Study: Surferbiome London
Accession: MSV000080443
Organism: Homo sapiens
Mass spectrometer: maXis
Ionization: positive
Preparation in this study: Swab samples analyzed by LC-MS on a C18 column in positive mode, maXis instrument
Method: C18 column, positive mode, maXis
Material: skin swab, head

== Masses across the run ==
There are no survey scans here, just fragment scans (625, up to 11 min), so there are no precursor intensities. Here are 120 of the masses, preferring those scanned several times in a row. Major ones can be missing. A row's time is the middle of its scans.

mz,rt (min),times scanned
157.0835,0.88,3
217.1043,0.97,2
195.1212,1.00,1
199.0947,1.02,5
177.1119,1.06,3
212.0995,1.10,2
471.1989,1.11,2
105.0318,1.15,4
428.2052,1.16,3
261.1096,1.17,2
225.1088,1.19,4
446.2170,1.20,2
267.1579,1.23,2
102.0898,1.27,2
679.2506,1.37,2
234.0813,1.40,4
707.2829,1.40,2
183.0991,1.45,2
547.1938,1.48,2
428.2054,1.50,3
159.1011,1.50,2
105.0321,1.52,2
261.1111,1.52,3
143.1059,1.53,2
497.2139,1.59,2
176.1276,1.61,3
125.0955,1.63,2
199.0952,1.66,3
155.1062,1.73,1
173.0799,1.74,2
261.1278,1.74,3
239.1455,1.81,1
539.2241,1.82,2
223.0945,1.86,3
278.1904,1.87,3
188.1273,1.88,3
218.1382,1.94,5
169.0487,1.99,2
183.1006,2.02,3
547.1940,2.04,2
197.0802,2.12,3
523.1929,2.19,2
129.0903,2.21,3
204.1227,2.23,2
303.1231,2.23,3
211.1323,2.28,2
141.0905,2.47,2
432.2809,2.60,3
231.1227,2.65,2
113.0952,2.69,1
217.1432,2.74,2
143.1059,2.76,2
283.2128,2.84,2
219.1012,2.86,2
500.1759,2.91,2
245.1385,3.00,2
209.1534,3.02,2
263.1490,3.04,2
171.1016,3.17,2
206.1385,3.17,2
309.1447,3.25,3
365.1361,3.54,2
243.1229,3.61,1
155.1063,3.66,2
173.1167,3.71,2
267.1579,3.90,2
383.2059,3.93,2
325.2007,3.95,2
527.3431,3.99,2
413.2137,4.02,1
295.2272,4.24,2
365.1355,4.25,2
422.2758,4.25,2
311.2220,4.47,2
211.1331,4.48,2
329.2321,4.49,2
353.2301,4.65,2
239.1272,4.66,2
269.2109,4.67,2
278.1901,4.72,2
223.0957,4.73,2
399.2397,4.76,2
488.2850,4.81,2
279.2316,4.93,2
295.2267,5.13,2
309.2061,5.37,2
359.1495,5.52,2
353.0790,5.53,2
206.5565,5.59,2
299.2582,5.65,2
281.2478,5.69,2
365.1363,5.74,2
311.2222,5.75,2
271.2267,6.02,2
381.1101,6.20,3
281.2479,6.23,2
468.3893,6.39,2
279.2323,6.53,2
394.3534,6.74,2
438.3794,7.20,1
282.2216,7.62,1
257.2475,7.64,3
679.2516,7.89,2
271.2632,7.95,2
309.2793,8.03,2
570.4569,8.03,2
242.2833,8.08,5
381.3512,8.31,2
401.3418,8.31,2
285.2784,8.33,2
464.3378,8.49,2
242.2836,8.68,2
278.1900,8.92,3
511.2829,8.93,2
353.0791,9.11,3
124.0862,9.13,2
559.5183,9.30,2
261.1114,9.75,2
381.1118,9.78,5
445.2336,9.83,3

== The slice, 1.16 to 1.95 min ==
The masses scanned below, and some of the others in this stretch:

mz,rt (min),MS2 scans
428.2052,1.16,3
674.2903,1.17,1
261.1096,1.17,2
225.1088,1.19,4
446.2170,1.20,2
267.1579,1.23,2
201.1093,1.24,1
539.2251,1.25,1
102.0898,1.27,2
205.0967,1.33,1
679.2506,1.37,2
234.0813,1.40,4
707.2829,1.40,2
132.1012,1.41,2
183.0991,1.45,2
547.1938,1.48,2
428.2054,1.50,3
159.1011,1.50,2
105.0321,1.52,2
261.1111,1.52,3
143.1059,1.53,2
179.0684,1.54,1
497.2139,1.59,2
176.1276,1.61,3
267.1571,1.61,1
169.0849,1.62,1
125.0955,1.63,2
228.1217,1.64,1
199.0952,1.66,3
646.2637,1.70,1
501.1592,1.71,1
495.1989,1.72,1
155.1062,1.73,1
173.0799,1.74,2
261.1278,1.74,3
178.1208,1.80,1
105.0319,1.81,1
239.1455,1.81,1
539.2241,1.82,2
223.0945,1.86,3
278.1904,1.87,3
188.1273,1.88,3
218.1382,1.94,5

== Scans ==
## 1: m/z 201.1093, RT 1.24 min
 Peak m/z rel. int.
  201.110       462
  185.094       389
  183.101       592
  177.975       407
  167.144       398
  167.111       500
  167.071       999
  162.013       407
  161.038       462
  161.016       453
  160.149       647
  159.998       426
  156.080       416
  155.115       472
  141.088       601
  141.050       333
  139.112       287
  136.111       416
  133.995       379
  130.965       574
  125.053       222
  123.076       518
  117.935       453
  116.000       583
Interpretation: Mass differences fit C2H4O2 to 141.088. Tentative composition C6H13N6O2+. This ion alone may not settle the call. Much of the strong signal is not assigned to this ion.

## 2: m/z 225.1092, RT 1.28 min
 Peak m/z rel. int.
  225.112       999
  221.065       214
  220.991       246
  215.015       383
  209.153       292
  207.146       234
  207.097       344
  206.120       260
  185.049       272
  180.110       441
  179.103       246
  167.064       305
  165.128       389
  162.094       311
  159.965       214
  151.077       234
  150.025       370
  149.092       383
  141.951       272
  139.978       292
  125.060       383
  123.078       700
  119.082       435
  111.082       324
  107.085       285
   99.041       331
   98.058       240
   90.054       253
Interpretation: Mass differences fit H2O to 207.097, CH2O2 to 179.103. Formula: undetermined. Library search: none.

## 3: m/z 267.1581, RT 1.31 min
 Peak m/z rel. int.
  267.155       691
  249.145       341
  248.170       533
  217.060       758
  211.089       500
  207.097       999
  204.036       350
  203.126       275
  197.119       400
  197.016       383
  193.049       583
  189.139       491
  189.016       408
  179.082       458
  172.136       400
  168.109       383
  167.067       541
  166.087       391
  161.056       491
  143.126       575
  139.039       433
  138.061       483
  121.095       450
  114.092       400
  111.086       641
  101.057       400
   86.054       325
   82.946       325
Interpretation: Low-mass fragments fit 139.039 C7H7O3+, 114.092 C6H12NO+. Formula: undetermined. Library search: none.

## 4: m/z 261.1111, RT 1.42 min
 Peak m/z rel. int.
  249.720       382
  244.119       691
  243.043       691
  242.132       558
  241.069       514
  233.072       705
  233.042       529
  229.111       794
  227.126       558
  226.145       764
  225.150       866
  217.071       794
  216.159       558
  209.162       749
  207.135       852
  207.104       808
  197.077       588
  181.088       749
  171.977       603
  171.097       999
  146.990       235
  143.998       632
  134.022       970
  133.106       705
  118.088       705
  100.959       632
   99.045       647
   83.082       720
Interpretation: Tentative composition C13H18NaO4+. This ion alone may not settle the call. Much of the strong signal is not assigned to this ion.

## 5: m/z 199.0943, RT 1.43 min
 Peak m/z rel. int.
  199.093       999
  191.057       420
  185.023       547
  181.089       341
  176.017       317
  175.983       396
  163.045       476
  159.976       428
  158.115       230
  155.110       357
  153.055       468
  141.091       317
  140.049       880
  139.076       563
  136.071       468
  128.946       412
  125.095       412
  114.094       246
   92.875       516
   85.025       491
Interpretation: Tentative composition C8H16NaO4+. This ion alone may not settle the call. Much of the strong signal is not assigned to this ion.

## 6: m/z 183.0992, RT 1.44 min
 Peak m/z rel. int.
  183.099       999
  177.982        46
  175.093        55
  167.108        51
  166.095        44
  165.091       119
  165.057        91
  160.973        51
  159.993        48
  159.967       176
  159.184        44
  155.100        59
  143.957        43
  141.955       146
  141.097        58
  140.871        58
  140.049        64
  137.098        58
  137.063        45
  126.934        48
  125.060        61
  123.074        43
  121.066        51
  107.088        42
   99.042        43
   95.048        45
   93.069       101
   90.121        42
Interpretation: Tentative composition C6H11N6O+. This scan alone may not settle the call.

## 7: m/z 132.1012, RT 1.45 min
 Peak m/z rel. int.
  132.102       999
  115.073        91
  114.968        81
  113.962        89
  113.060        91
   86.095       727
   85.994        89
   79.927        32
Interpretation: Mass differences fit CH2O2 to 86.095. Tentative composition C6H14NO2+. This scan alone may not settle the call.

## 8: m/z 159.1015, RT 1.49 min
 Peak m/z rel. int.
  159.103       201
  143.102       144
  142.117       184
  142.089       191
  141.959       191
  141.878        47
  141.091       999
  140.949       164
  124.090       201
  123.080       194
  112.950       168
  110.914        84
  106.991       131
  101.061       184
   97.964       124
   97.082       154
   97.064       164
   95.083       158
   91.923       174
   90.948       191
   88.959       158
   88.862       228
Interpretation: Mass differences fit H2O to 141.091, 2 H2O to 123.080. Tentative composition C8H15O3+. Much of the strong signal is not assigned to this ion.

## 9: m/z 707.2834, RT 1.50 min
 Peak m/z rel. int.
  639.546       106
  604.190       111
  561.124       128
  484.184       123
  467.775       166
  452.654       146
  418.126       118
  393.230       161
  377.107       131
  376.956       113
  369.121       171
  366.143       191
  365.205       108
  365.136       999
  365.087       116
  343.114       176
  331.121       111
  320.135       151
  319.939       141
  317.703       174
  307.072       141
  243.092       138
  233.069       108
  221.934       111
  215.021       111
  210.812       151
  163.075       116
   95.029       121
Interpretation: Tentative composition C40H44NaO10+. This ion alone may not settle the call.

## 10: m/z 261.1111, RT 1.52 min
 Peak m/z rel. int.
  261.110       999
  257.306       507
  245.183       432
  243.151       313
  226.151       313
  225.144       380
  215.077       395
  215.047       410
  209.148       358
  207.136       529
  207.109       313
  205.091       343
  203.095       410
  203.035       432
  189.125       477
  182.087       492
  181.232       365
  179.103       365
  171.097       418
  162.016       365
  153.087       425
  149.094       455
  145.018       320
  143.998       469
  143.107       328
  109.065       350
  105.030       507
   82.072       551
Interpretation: Tentative composition C13H18NaO4+. This ion alone may not settle the call. Much of the strong signal is not assigned to this ion.

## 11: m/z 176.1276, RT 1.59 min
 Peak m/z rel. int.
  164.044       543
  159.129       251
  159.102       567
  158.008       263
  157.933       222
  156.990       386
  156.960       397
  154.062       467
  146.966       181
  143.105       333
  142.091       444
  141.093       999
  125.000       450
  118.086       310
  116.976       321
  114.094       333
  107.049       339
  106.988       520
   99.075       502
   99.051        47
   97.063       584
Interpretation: Composition C8H18NO3+; not identified further. This scan alone may not settle the call. Much of the strong signal is not assigned to this ion.

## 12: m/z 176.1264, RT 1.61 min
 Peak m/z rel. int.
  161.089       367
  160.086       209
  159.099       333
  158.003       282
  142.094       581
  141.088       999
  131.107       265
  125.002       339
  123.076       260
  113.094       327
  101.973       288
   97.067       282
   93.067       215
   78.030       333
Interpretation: Mass differences fit NH3 to 159.099, H2O + NH3 to 141.088. Low-mass fragments fit 131.107 C7H15O2+. Formula: undetermined. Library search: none.

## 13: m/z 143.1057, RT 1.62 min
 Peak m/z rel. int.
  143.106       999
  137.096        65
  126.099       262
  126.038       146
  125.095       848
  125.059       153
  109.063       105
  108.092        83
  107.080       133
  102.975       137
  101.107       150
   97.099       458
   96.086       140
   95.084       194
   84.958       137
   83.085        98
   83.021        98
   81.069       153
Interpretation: Mass differences fit H2O to 125.095, CH2O2 to 97.099, C2H4O2 to 83.085. Low-mass fragments fit 101.107 C5H13N2+, 83.085 C6H11+, 81.069 C6H9+. Formula: undetermined. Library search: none.

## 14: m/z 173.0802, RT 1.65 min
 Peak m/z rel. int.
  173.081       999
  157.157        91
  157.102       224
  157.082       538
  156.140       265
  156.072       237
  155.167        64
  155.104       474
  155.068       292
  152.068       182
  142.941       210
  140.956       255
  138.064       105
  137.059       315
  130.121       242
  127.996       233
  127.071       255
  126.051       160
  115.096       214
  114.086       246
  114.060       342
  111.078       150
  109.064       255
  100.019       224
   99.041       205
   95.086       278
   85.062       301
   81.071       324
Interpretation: Mass differences fit H2O to 155.068, 2 H2O to 137.059, CH2O2 + H2O to 109.064. Composition C8H13O4+; not identified further. This scan alone may not settle the call. Much of the strong signal is not assigned to this ion.

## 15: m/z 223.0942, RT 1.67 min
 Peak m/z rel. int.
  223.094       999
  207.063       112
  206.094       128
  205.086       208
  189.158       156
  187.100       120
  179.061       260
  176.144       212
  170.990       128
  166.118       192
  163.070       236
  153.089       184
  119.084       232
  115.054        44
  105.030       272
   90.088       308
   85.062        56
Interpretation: Tentative composition C10H16NaO4+. This scan alone may not settle the call.

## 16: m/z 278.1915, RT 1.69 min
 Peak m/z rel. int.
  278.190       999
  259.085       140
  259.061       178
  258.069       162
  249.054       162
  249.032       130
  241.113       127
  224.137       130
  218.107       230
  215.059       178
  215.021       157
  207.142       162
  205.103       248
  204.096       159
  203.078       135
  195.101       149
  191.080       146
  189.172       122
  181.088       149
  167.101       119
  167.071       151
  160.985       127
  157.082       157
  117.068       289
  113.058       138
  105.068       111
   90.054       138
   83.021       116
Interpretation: Tentative composition C20H24N+. This scan alone may not settle the call. Much of the strong signal is not assigned to this ion.

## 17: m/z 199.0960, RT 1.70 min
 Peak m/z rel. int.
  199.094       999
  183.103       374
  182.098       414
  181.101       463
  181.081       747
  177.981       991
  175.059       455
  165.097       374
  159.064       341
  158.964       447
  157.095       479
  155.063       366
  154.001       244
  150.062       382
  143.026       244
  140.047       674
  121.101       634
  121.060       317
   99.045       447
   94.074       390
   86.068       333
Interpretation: Tentative composition C10H15O4+. This scan alone may not settle the call. Much of the strong signal is not assigned to this ion.

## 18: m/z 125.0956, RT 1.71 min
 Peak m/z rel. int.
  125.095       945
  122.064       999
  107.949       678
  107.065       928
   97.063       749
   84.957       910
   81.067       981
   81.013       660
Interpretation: Mass differences fit C2H4 to 97.063. Tentative composition C8H13O+. This scan alone may not settle the call.

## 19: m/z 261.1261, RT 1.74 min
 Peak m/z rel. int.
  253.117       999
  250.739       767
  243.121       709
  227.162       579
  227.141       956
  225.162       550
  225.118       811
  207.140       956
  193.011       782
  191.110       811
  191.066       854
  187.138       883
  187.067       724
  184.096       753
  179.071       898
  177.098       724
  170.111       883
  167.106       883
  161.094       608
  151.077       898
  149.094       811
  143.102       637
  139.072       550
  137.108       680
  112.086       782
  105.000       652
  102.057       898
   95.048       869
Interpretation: Low-mass fragments fit 137.108 C8H13N2+. Formula: undetermined. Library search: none.

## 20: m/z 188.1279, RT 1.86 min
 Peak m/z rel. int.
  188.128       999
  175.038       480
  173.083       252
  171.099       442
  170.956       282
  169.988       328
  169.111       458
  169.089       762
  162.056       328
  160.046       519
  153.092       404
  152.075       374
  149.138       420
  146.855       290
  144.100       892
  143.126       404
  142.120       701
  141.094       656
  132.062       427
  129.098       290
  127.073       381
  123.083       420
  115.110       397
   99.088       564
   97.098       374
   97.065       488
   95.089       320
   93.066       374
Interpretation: Mass differences fit NH3 to 171.099, C3H9NO2 to 97.065. Assigned product ions: 144.100 C7H14NO2+, 97.065 C6H9O+. Tentative composition C9H18NO3+. Much of the strong signal is not assigned to this ion.

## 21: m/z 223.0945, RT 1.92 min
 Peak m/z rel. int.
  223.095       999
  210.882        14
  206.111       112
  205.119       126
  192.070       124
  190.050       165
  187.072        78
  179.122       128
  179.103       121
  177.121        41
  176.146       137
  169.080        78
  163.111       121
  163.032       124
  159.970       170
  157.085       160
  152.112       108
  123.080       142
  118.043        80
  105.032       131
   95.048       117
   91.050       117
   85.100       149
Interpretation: Mass differences fit 2 H2O to 187.072, CO2 to 179.103, C5H8O4 to 91.050. Low-mass fragments fit 123.080 C8H11O+, 85.100 C6H13+. Formula: undetermined. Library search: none.

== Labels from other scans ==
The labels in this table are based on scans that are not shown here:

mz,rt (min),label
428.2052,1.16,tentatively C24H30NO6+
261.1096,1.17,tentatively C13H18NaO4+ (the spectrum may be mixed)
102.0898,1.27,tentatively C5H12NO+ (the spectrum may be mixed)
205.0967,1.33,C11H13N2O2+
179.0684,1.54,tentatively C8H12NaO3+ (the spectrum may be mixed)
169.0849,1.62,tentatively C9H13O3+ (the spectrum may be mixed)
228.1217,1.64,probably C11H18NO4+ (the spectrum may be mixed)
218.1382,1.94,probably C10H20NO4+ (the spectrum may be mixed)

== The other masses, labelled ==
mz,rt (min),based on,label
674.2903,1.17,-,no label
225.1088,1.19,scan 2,no label
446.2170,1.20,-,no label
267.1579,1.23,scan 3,no label
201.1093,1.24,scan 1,tentatively C6H13N6O2+ (the spectrum may be mixed)
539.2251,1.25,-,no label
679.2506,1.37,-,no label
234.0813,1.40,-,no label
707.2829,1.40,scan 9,tentatively C40H44NaO10+
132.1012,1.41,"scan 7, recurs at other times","tentatively C6H14NO2+ (perhaps background, or a peak's tail)"
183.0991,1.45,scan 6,tentatively C6H11N6O+
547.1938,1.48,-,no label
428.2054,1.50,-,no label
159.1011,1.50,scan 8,tentatively C8H15O3+ (the spectrum may be mixed)
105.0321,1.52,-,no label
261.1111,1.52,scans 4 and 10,tentatively C13H18NaO4+ (the spectrum may be mixed)
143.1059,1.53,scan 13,no label
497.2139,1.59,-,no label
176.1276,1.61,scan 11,probably C8H18NO3+ (the spectrum may be mixed)
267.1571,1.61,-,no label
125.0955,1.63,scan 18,tentatively C8H13O+
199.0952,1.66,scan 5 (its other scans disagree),tentatively C8H16NaO4+ (the spectrum may be mixed)
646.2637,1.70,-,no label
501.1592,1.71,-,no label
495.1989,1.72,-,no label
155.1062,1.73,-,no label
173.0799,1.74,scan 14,probably C8H13O4+ (the spectrum may be mixed)
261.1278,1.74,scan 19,no label
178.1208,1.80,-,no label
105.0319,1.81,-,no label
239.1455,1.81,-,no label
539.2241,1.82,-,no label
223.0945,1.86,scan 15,tentatively C10H16NaO4+
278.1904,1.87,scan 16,tentatively C20H24N+ (the spectrum may be mixed)
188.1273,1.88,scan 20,tentatively C9H18NO3+ (the spectrum may be mixed)